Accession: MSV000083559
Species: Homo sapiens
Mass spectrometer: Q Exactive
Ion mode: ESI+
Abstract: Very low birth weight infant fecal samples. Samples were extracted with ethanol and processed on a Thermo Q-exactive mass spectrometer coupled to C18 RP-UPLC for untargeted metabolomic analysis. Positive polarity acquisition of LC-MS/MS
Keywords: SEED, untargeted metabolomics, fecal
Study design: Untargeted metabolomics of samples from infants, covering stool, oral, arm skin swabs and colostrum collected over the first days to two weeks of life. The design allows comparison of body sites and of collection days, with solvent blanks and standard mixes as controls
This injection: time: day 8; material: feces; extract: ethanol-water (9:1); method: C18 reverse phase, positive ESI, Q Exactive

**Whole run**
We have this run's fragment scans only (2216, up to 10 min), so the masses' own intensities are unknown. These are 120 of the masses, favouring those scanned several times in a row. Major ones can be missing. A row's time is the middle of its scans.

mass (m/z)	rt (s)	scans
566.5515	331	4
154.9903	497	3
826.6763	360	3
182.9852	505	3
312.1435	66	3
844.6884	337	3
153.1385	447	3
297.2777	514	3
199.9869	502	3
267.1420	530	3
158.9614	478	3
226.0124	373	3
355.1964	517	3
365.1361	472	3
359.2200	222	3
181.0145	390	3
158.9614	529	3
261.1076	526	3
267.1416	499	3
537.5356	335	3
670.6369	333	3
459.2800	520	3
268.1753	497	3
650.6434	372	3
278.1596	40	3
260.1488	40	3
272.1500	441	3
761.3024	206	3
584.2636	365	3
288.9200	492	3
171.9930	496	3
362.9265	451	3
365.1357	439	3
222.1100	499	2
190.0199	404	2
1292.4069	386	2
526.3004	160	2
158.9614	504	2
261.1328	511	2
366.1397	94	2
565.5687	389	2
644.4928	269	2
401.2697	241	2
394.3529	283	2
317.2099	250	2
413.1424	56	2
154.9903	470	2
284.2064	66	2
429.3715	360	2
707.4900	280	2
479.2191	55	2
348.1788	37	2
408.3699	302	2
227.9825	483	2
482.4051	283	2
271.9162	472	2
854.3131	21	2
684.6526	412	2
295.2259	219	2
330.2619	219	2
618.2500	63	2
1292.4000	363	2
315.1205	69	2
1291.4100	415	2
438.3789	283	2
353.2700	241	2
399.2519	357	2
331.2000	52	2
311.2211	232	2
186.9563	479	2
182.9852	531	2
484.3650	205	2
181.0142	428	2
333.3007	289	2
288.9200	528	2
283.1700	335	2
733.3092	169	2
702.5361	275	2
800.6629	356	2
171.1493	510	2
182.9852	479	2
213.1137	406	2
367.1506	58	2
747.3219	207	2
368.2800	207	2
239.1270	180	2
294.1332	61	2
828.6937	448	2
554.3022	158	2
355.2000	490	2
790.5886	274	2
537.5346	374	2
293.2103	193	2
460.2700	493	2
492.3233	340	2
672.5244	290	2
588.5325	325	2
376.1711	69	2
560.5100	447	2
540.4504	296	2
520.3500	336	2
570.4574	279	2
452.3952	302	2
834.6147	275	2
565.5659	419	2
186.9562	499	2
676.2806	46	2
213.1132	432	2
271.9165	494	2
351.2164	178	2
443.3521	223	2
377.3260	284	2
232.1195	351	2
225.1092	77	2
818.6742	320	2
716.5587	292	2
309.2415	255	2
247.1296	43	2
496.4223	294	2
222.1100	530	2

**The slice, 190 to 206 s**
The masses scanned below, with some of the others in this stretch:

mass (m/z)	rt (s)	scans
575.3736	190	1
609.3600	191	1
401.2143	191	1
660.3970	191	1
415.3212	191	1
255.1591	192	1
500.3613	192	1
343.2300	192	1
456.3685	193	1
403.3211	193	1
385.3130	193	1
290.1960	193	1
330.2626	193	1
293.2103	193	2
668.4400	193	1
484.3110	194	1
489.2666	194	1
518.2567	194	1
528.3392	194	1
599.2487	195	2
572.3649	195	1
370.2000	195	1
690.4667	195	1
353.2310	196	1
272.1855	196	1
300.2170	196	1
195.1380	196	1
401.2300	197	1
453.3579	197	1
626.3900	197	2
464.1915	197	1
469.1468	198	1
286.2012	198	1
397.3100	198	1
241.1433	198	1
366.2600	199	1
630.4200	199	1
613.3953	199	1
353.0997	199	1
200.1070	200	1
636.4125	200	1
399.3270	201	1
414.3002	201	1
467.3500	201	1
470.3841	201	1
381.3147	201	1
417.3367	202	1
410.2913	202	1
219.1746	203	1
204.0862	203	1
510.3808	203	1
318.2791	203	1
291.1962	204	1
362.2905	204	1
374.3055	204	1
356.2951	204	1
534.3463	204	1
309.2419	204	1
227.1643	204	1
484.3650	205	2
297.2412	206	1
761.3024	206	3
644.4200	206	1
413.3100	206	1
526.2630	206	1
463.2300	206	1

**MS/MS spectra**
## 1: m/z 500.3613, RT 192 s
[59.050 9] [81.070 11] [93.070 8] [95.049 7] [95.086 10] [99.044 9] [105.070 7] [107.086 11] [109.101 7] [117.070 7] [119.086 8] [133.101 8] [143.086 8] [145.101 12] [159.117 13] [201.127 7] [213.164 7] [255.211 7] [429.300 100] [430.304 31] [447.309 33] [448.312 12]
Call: Likely formula C27H46O7 ([M+NH4]+, ion C27H50NO7+). Confidence 0.94. Likely class: Steroids and steroid derivatives.
Peak formulas, by exact mass: 447.309: C27H43O5+; 429.300: C27H41O4+; 255.211: C19H27+; 213.164: C16H21+; 201.127: C14H17O+; 159.117: C12H15+; 145.101: C11H13+; 143.086: C11H11+; 133.101: C10H13+; 119.086: C9H11+; 117.070: C9H9+; 109.101: C8H13+; 107.086: C8H11+; 105.070: C8H9+; 99.044: C5H7O2+; 95.086: C7H11+; 95.049: C6H7O+; 93.070: C7H9+; 81.070: C6H9+; 59.050: C3H7O+

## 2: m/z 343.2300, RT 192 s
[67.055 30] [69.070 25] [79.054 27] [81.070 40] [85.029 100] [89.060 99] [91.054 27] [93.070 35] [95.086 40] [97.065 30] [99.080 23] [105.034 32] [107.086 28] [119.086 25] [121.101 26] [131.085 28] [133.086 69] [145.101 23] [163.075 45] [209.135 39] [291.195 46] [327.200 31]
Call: Small ions: 131.085 C10H11+, 121.101 C9H13+, 119.086 C9H11+, 107.086 C8H11+, 95.086 C7H11+, 93.070 C7H9+, 91.054 C7H7+, 89.060 C4H9O2+, 85.029 C4H5O2+, 81.070 C6H9+, 79.054 C6H7+, 69.070 C5H9+, 67.055 C5H7+. Often a marker: 91.054 (benzyl or tropylium), 89.060 (polyethylene glycol unit); isomers are possible.

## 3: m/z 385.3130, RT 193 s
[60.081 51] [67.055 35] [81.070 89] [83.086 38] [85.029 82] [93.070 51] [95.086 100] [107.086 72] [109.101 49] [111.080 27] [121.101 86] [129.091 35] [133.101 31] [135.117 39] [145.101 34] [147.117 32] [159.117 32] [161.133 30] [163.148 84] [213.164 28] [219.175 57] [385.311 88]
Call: Small ions: 163.148 C12H19+, 161.133 C12H17+, 159.117 C12H15+, 147.117 C11H15+, 145.101 C11H13+, 135.117 C10H15+, 133.101 C10H13+, 121.101 C9H13+, 109.101 C8H13+, 107.086 C8H11+, 95.086 C7H11+, 93.070 C7H9+, 85.029 C4H5O2+, 83.086 C6H11+, 81.070 C6H9+, 67.055 C5H7+, 60.081 C3H10N+. Often a marker: 85.029 (the acylcarnitine marker); isomers are possible.

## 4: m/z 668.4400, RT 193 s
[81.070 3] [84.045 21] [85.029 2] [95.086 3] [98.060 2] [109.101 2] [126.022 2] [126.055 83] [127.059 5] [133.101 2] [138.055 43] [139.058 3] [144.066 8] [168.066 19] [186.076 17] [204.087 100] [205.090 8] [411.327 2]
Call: Small ions: 144.066 C6H10NO3+, 84.045 C4H6NO+. Often a marker: 84.045 (glutamate or glutamine fragment); isomers are possible.

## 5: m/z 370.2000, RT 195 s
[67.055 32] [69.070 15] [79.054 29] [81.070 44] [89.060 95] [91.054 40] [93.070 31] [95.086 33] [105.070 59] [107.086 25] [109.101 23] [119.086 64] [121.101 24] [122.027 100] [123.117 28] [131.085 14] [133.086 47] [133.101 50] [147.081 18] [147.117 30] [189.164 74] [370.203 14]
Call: Small ions: 147.117 C11H15+, 133.101 C10H13+, 131.085 C10H11+, 123.117 C9H15+, 121.101 C9H13+, 119.086 C9H11+, 109.101 C8H13+, 107.086 C8H11+, 105.070 C8H9+, 95.086 C7H11+, 93.070 C7H9+, 91.054 C7H7+, 89.060 C4H9O2+, 81.070 C6H9+, 79.054 C6H7+, 69.070 C5H9+, 67.055 C5H7+. Often a marker: 91.054 (benzyl or tropylium), 89.060 (polyethylene glycol unit); isomers are possible.

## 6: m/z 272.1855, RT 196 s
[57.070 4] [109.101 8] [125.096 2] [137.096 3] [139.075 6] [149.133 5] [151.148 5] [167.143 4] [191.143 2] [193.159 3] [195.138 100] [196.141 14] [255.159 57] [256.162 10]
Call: The ion is C14H26NO4+. Confidence 1.00.
Peak formulas, by exact mass: 255.159: C14H23O4+; 195.138: C12H19O2+; 151.148: C11H19+; 149.133: C11H17+; 139.075: C8H11O2+; 109.101: C8H13+

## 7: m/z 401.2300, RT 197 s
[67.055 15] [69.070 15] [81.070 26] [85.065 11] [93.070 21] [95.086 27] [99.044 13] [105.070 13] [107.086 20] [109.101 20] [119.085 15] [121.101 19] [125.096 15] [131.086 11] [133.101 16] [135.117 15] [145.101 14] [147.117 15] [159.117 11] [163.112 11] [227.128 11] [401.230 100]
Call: Likely formula C22H34O5 ([M+Na]+, ion C22H34NaO5+). Confidence 0.93.
Peak formulas, by exact mass: 401.230: C22H34NaO5+ precursor; 227.128: C12H19O4+; 163.112: C11H15O+; 159.117: C12H15+; 147.117: C11H15+; 145.101: C11H13+; 135.117: C10H15+; 133.101: C10H13+; 131.086: C10H11+; 125.096: C8H13O+; 121.101: C9H13+; 119.085: C9H11+; 109.101: C8H13+; 107.086: C8H11+; 105.070: C8H9+; 99.044: C5H7O2+; 95.086: C7H11+; 93.070: C7H9+; 85.065: C5H9O+; 81.070: C6H9+; 69.070: C5H9+; 67.055: C5H7+

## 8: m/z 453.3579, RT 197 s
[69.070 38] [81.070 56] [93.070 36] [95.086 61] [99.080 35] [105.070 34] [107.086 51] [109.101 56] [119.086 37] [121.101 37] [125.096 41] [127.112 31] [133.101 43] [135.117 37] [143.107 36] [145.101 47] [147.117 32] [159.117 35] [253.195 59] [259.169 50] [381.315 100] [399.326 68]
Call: Likely formula C27H48O5 ([M+H]+, ion C27H49O5+). Confidence 0.96. Likely class: Steroids and steroid derivatives.
Peak formulas, by exact mass: 399.326: C27H43O2+; 381.315: C27H41O+; 159.117: C12H15+; 147.117: C11H15+; 145.101: C11H13+; 143.107: C8H15O2+; 135.117: C10H15+; 133.101: C10H13+; 127.112: C8H15O+; 125.096: C8H13O+; 121.101: C9H13+; 119.086: C9H11+; 109.101: C8H13+; 107.086: C8H11+; 105.070: C8H9+; 99.080: C6H11O+; 95.086: C7H11+; 93.070: C7H9+; 81.070: C6H9+; 69.070: C5H9+

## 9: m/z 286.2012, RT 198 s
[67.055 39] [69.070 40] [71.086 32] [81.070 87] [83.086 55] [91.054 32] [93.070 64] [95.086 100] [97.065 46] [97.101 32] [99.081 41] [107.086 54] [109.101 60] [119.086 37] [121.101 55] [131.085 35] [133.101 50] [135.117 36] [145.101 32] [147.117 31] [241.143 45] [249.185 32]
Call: Best ion formula, uncertain: C15H28NO4+. The call may need more than this one scan. Confidence 0.51.
Peak formulas, by exact mass: 241.143: C13H21O4+; 147.117: C11H15+; 145.101: C11H13+; 135.117: C10H15+; 133.101: C10H13+; 131.085: C10H11+; 121.101: C9H13+; 119.086: C9H11+; 109.101: C8H13+; 107.086: C8H11+; 99.081: C6H11O+; 97.101: C7H13+; 97.065: C6H9O+; 95.086: C7H11+; 93.070: C7H9+; 91.054: C7H7+; 83.086: C6H11+; 81.070: C6H9+; 71.086: C5H11+; 69.070: C5H9+; 67.055: C5H7+

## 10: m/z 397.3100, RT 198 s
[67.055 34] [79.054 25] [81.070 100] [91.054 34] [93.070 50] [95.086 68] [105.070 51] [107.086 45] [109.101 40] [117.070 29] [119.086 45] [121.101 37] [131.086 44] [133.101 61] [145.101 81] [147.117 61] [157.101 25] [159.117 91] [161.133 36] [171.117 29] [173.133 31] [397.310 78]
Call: The ion is C27H41O2+. Confidence 1.00. Likely class: Steroids and steroid derivatives.
Peak formulas, by exact mass: 397.310: C27H41O2+ precursor; 173.133: C13H17+; 171.117: C13H15+; 161.133: C12H17+; 159.117: C12H15+; 157.101: C12H13+; 147.117: C11H15+; 145.101: C11H13+; 133.101: C10H13+; 131.086: C10H11+; 121.101: C9H13+; 119.086: C9H11+; 117.070: C9H9+; 109.101: C8H13+; 107.086: C8H11+; 105.070: C8H9+; 95.086: C7H11+; 93.070: C7H9+; 91.054: C7H7+; 81.070: C6H9+; 79.054: C6H7+; 67.055: C5H7+

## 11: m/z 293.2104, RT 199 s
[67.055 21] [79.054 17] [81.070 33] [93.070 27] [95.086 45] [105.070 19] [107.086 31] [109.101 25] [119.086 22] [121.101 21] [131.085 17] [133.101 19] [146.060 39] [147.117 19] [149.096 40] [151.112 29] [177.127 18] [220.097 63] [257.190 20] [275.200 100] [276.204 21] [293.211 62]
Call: The ion is C18H29O3+. Confidence 1.00. Likely class: Fatty Acyls.
Peak formulas, by exact mass: 293.211: C18H29O3+ precursor; 275.200: C18H27O2+; 257.190: C18H25O+; 177.127: C12H17O+; 151.112: C10H15O+; 149.096: C10H13O+; 147.117: C11H15+; 133.101: C10H13+; 131.085: C10H11+; 121.101: C9H13+; 119.086: C9H11+; 109.101: C8H13+; 107.086: C8H11+; 105.070: C8H9+; 95.086: C7H11+; 93.070: C7H9+; 81.070: C6H9+; 79.054: C6H7+; 67.055: C5H7+

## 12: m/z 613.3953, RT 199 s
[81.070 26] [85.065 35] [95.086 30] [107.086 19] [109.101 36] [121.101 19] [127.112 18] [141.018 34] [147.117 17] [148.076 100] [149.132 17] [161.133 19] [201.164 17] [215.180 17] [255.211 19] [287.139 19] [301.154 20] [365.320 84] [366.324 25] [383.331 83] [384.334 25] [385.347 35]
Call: Likely formula C33H56O10 ([M+H]+, ion C33H57O10+). Confidence 0.93. Likely class: Steroids and steroid derivatives.
Peak formulas, by exact mass: 385.347: C27H45O+; 383.331: C27H43O+; 255.211: C19H27+; 215.180: C16H23+; 201.164: C15H21+; 161.133: C12H17+; 149.132: C11H17+; 147.117: C11H15+; 141.018: C6H5O4+; 127.112: C8H15O+; 121.101: C9H13+; 109.101: C8H13+; 107.086: C8H11+; 95.086: C7H11+; 85.065: C5H9O+; 81.070: C6H9+

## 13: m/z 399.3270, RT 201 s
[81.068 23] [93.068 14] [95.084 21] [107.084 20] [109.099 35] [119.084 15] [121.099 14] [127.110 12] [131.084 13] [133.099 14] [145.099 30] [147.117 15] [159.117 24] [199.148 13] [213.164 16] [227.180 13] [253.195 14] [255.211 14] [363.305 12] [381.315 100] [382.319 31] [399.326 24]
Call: Losses from the precursor: H2O to 381.315, 2 H2O to 363.305. Small ions: 159.117 C12H15+, 147.117 C11H15+.

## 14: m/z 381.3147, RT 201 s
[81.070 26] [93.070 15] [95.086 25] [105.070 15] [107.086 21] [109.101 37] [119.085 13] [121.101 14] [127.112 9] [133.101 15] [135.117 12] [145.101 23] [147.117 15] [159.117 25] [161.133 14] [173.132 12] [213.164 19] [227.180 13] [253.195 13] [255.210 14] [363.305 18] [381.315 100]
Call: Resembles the [M+H-H2O]+ spectrum of 24-oxocholesterol (LMST01010133) (CC(C)C(=O)CCC(C)C1CCC2C3CC=C4CC(O)CCC4(C)C3CCC12C, m/z 383.3308); the precursor differs by -H2. (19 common, 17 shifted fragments) That gives C27H41O+. The link is tentative.
Peak formulas, by exact mass: 381.315: C27H41O+ precursor; 363.305: C27H39+; 255.210: C19H27+; 253.195: C19H25+; 227.180: C17H23+; 213.164: C16H21+; 173.132: C13H17+; 161.133: C12H17+; 159.117: C12H15+; 147.117: C11H15+; 145.101: C11H13+; 135.117: C10H15+; 133.101: C10H13+; 127.112: C8H15O+; 121.101: C9H13+; 119.085: C9H11+; 109.101: C8H13+; 107.086: C8H11+; 105.070: C8H9+; 95.086: C7H11+; 93.070: C7H9+; 81.070: C6H9+

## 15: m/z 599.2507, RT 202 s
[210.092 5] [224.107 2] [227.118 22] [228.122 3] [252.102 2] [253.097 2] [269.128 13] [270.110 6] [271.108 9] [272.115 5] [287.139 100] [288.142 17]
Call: Best ion formula, uncertain: C33H35N4O7+. Confidence 0.74.
Peak formulas, by exact mass: 287.139: C16H19N2O3+; 272.115: C12H18NO6+; 271.108: C15H15N2O3+; 270.110: C11H16N3O5+; 269.128: C16H17N2O2+; 227.118: C14H15N2O+; 210.092: C14H12NO+

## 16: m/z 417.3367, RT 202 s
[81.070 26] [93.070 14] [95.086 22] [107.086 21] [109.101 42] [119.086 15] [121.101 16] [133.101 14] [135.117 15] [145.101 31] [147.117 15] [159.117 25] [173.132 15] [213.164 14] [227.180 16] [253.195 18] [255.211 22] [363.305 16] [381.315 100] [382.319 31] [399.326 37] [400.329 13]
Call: Elutes with scan 8, and the two masses fit one molecule, C27H48O5, as [M+H]+ there and [M+H-2H2O]+ here. The ion is then C27H45O3+.
Peak formulas, by exact mass: 399.326: C27H43O2+; 381.315: C27H41O+; 363.305: C27H39+; 255.211: C19H27+; 227.180: C17H23+; 213.164: C16H21+; 173.132: C13H17+; 159.117: C12H15+; 147.117: C11H15+; 145.101: C11H13+; 135.117: C10H15+; 133.101: C10H13+; 121.101: C9H13+; 119.086: C9H11+; 109.101: C8H13+; 107.086: C8H11+; 95.086: C7H11+; 93.070: C7H9+; 81.070: C6H9+

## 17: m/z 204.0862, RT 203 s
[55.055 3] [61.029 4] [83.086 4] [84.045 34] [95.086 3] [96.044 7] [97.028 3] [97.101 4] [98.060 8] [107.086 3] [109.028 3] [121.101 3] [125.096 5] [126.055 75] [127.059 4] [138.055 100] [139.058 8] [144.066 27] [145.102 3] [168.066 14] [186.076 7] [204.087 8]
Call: The ion is C8H14NO5+. Confidence 1.00. Likely class: Organooxygen compounds.
Peak formulas, by exact mass: 204.087: C8H14NO5+ precursor; 186.076: C8H12NO4+; 168.066: C8H10NO3+; 144.066: C6H10NO3+; 138.055: C7H8NO2+; 126.055: C6H8NO2+; 98.060: C5H8NO+; 96.044: C5H6NO+; 84.045: C4H6NO+

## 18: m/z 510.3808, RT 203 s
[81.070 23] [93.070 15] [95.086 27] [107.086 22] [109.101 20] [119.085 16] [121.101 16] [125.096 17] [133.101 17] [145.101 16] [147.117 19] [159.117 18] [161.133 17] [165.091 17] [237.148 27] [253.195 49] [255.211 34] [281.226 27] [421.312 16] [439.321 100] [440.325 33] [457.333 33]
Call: The ion is C29H52NO6+. Confidence 0.95. Likely class: Steroids and steroid derivatives.
Peak formulas, by exact mass: 457.333: C29H45O4+; 439.321: C29H43O3+; 421.312: C29H41O2+; 255.211: C19H27+; 253.195: C19H25+; 237.148: C14H21O3+; 165.091: C10H13O2+; 161.133: C12H17+; 159.117: C12H15+; 147.117: C11H15+; 145.101: C11H13+; 133.101: C10H13+; 125.096: C8H13O+; 121.101: C9H13+; 119.085: C9H11+; 109.101: C8H13+; 107.086: C8H11+; 95.086: C7H11+; 93.070: C7H9+; 81.070: C6H9+

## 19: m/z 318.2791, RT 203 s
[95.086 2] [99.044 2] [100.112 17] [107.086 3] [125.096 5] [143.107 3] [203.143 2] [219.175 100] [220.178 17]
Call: The ion is C21H36NO+. Confidence 1.00.
Peak formulas, by exact mass: 219.175: C15H23O+; 125.096: C8H13O+; 100.112: C6H14N+

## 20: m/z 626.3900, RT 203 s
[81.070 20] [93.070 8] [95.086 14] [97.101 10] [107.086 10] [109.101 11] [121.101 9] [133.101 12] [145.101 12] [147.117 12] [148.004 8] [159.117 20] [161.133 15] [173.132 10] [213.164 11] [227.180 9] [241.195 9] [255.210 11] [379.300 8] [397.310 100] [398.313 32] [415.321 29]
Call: Likely formula C33H52O10 ([M+NH4]+, ion C33H56NO10+). Confidence 0.94. Likely class: Steroids and steroid derivatives.
Peak formulas, by exact mass: 415.321: C27H43O3+; 397.310: C27H41O2+; 255.210: C19H27+; 241.195: C18H25+; 227.180: C17H23+; 213.164: C16H21+; 173.132: C13H17+; 161.133: C12H17+; 159.117: C12H15+; 147.117: C11H15+; 145.101: C11H13+; 133.101: C10H13+; 121.101: C9H13+; 109.101: C8H13+; 107.086: C8H11+; 97.101: C7H13+; 95.086: C7H11+; 93.070: C7H9+; 81.070: C6H9+

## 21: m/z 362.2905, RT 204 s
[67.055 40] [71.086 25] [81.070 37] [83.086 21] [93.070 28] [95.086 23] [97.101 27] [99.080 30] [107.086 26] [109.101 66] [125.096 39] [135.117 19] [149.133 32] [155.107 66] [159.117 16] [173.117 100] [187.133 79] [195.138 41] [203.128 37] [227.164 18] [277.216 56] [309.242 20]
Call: Likely the lipid FA 19:1;O3 (C19H36O5, [M+NH4]+). Confidence 0.78.
Peak formulas, by exact mass: 309.242: C19H33O3+; 277.216: C18H29O2+; 203.128: C10H19O4+; 195.138: C12H19O2+; 187.133: C10H19O3+; 173.117: C9H17O3+; 159.117: C12H15+; 155.107: C9H15O2+; 149.133: C11H17+; 135.117: C10H15+; 125.096: C8H13O+; 109.101: C8H13+; 107.086: C8H11+; 99.080: C6H11O+; 97.101: C7H13+; 95.086: C7H11+; 93.070: C7H9+; 83.086: C6H11+; 81.070: C6H9+; 71.086: C5H11+; 67.055: C5H7+

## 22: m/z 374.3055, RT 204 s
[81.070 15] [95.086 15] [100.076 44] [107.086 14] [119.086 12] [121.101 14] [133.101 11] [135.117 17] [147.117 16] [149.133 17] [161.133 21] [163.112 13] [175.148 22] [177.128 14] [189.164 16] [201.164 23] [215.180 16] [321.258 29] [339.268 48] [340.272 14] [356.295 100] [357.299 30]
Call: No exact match. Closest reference: ChenoDeoxyCholic acid, CC(CCC(=O)O)C1CCC2C3C(O)CC4CC(O)CCC4(C)C3CCC12C ([M+H-H2O]+ 375.2894), shifted by -0.9840 (+HN -O). 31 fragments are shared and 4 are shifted. Ion formula C24H40NO2+. Probably O replaced by NH (such as acid to amide); the site is not known. Treat the relationship as a lead only.
Peak formulas, by exact mass: 356.295: C24H38NO+; 339.268: C24H35O+; 321.258: C24H33+; 215.180: C16H23+; 201.164: C15H21+; 189.164: C14H21+; 177.128: C12H17O+; 175.148: C13H19+; 163.112: C11H15O+; 161.133: C12H17+; 149.133: C11H17+; 147.117: C11H15+; 135.117: C10H15+; 133.101: C10H13+; 121.101: C9H13+; 119.086: C9H11+; 107.086: C8H11+; 95.086: C7H11+; 81.070: C6H9+

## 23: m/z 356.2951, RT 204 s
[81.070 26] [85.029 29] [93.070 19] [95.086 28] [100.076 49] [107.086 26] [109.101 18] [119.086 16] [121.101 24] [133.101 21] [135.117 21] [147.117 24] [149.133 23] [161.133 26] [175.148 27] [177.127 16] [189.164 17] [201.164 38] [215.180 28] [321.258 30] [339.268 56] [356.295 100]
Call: The ion is C24H38NO+. Confidence 0.99. Likely class: Steroids and steroid derivatives.
Peak formulas, by exact mass: 356.295: C24H38NO+ precursor; 339.268: C24H35O+; 321.258: C24H33+; 215.180: C16H23+; 201.164: C15H21+; 189.164: C14H21+; 177.127: C12H17O+; 175.148: C13H19+; 161.133: C12H17+; 149.133: C11H17+; 147.117: C11H15+; 135.117: C10H15+; 133.101: C10H13+; 121.101: C9H13+; 119.086: C9H11+; 109.101: C8H13+; 107.086: C8H11+; 100.076: C5H10NO+; 95.086: C7H11+; 93.070: C7H9+; 81.070: C6H9+

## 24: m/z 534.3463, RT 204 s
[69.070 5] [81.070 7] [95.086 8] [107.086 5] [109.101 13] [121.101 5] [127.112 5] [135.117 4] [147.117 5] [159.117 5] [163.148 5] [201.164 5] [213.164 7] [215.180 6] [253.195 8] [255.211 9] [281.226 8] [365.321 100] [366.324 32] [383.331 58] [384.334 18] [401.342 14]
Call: Best ion formula, uncertain: C27H52NO7S+. This scan alone may not settle the call.

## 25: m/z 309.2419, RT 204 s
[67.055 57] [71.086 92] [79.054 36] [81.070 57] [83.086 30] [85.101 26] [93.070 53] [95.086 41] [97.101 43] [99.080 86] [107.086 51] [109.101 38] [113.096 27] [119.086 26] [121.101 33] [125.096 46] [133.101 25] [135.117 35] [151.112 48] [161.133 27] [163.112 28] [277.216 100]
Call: Comes out with scan 21, and the two masses fit one molecule, C19H36O5, as [M+NH4]+ there and [M+H-2H2O]+ here. The ion is then C19H33O3+.
Peak formulas, by exact mass: 277.216: C18H29O2+; 163.112: C11H15O+; 161.133: C12H17+; 151.112: C10H15O+; 135.117: C10H15+; 133.101: C10H13+; 125.096: C8H13O+; 121.101: C9H13+; 119.086: C9H11+; 113.096: C7H13O+; 109.101: C8H13+; 107.086: C8H11+; 99.080: C6H11O+; 97.101: C7H13+; 95.086: C7H11+; 93.070: C7H9+; 85.101: C6H13+; 83.086: C6H11+; 81.070: C6H9+; 79.054: C6H7+; 71.086: C5H11+; 67.055: C5H7+

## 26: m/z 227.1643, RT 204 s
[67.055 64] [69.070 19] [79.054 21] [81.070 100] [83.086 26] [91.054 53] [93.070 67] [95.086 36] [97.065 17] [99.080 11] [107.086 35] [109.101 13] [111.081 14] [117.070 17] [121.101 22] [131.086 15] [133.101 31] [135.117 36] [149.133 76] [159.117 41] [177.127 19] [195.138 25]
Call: Level 3: related to the [M+H-H2O]+ ion of Dodecanedioic acid, O=C(O)CCCCCCCCCCC(=O)O, with +CH2 (+14.0157 Da). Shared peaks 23, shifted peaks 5. Ion formula C13H23O3+. Treat the relationship as a lead only.
Peak formulas, by exact mass: 159.117: C12H15+; 149.133: C11H17+; 135.117: C10H15+; 133.101: C10H13+; 131.086: C10H11+; 121.101: C9H13+; 117.070: C9H9+; 111.081: C7H11O+; 109.101: C8H13+; 107.086: C8H11+; 99.080: C6H11O+; 97.065: C6H9O+; 95.086: C7H11+; 93.070: C7H9+; 91.054: C7H7+; 83.086: C6H11+; 81.070: C6H9+; 79.054: C6H7+; 69.070: C5H9+; 67.055: C5H7+

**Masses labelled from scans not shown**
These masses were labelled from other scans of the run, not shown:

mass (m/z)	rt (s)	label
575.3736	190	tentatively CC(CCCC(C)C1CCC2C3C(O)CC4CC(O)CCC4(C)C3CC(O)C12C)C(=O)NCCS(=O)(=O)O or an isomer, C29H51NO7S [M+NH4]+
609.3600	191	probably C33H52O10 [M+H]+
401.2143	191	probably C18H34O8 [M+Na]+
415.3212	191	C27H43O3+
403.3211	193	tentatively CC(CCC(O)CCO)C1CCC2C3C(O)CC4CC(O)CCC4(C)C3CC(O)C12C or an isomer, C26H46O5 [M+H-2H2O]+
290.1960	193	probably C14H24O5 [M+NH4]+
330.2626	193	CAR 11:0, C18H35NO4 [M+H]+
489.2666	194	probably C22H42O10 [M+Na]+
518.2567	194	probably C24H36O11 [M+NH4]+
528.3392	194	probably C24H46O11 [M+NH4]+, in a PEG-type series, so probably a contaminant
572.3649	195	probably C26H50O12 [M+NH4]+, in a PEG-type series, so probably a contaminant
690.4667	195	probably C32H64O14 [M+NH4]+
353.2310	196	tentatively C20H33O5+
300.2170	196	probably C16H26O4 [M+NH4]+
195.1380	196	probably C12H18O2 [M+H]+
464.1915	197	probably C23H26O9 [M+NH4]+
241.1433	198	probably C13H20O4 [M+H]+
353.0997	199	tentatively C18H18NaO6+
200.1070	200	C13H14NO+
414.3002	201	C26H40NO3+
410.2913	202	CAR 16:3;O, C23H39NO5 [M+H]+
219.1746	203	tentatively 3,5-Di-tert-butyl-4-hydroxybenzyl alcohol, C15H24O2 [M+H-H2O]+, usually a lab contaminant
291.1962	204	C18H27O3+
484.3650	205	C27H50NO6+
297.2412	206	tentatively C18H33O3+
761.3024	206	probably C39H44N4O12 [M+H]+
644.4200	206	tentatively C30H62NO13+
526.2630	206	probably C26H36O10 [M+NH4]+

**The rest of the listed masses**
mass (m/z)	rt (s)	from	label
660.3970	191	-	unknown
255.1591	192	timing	probably [M+H-H2O]+ of the molecule that gives 290.1960 (C14H24O5)
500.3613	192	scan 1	probably C27H46O7 [M+NH4]+
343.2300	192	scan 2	unknown
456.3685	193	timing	probably [M+NH4]+ of the molecule that gives 403.3211 (C26H46O5)
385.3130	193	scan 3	unknown
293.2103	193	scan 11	C18H29O3+
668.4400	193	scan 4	unknown
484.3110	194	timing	probably [M+NH4]+ of the molecule that gives 489.2666 (C22H42O10)
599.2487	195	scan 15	tentatively C33H35N4O7+
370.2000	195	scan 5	unknown
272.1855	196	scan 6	C14H26NO4+
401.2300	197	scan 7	probably C22H34O5 [M+Na]+
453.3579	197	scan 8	probably C27H48O5 [M+H]+
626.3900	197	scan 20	probably C33H52O10 [M+NH4]+
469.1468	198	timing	probably [M+Na]+ of the molecule that gives 464.1915 (C23H26O9)
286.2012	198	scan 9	tentatively C15H28NO4+
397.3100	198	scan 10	C27H41O2+
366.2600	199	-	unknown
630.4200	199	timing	probably [M+NH4]+ of the molecule that gives 613.3953 (C33H56O10)
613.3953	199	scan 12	probably C33H56O10 [M+H]+
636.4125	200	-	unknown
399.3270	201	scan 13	unknown
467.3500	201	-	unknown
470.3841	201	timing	probably [M+NH4]+ of the molecule that gives 453.3579 (C27H48O5)
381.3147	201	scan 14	C27H41O+
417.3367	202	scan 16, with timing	probably [M+H-2H2O]+ of the molecule that gives 453.3579 (C27H48O5)
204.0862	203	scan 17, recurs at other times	C8H14NO5+ (perhaps background, or a peak's tail)
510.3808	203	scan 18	C29H52NO6+
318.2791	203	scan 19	C21H36NO+
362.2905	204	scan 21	likely FA 19:1;O3, C19H36O5 [M+NH4]+
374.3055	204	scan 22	C24H40NO2+
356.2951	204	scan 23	C24H38NO+
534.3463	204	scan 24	tentatively C27H52NO7S+
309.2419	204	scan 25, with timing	probably [M+H-2H2O]+ of the molecule that gives 362.2905 (likely FA 19:1;O3)
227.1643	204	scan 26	C13H23O3+
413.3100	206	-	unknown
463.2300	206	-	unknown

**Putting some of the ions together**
- At 193 s, 2 masses probably come from one molecule, tentatively CC(CCC(O)CCO)C1CCC2C3C(O)CC4CC(O)CCC4(C)C3CC(O)C12C or an isomer (C26H46O5): 403.3211 [M+H-2H2O]+ and 456.3685 [M+NH4]+.
- At 193 s, 2 masses probably come from one molecule, C14H24O5: 290.1960 [M+NH4]+ and 255.1591 [M+H-H2O]+.
- At 194 s, 2 masses probably come from one molecule, C22H42O10: 489.2666 [M+Na]+ and 484.3110 [M+NH4]+.
- At 197 s, 3 masses probably come from one molecule, C27H48O5: 453.3579 [M+H]+, 470.3841 [M+NH4]+ and 417.3367 [M+H-2H2O]+.
- At 197 s, 2 masses probably come from one molecule, C23H26O9: 464.1915 [M+NH4]+ and 469.1468 [M+Na]+.
- At 199 s, 2 masses probably come from one molecule, C33H56O10: 613.3953 [M+H]+ and 630.4200 [M+NH4]+.
- At 204 s, 2 masses probably come from one molecule, likely FA 19:1;O3 (C19H36O5): 362.2905 [M+NH4]+ and 309.2419 [M+H-2H2O]+.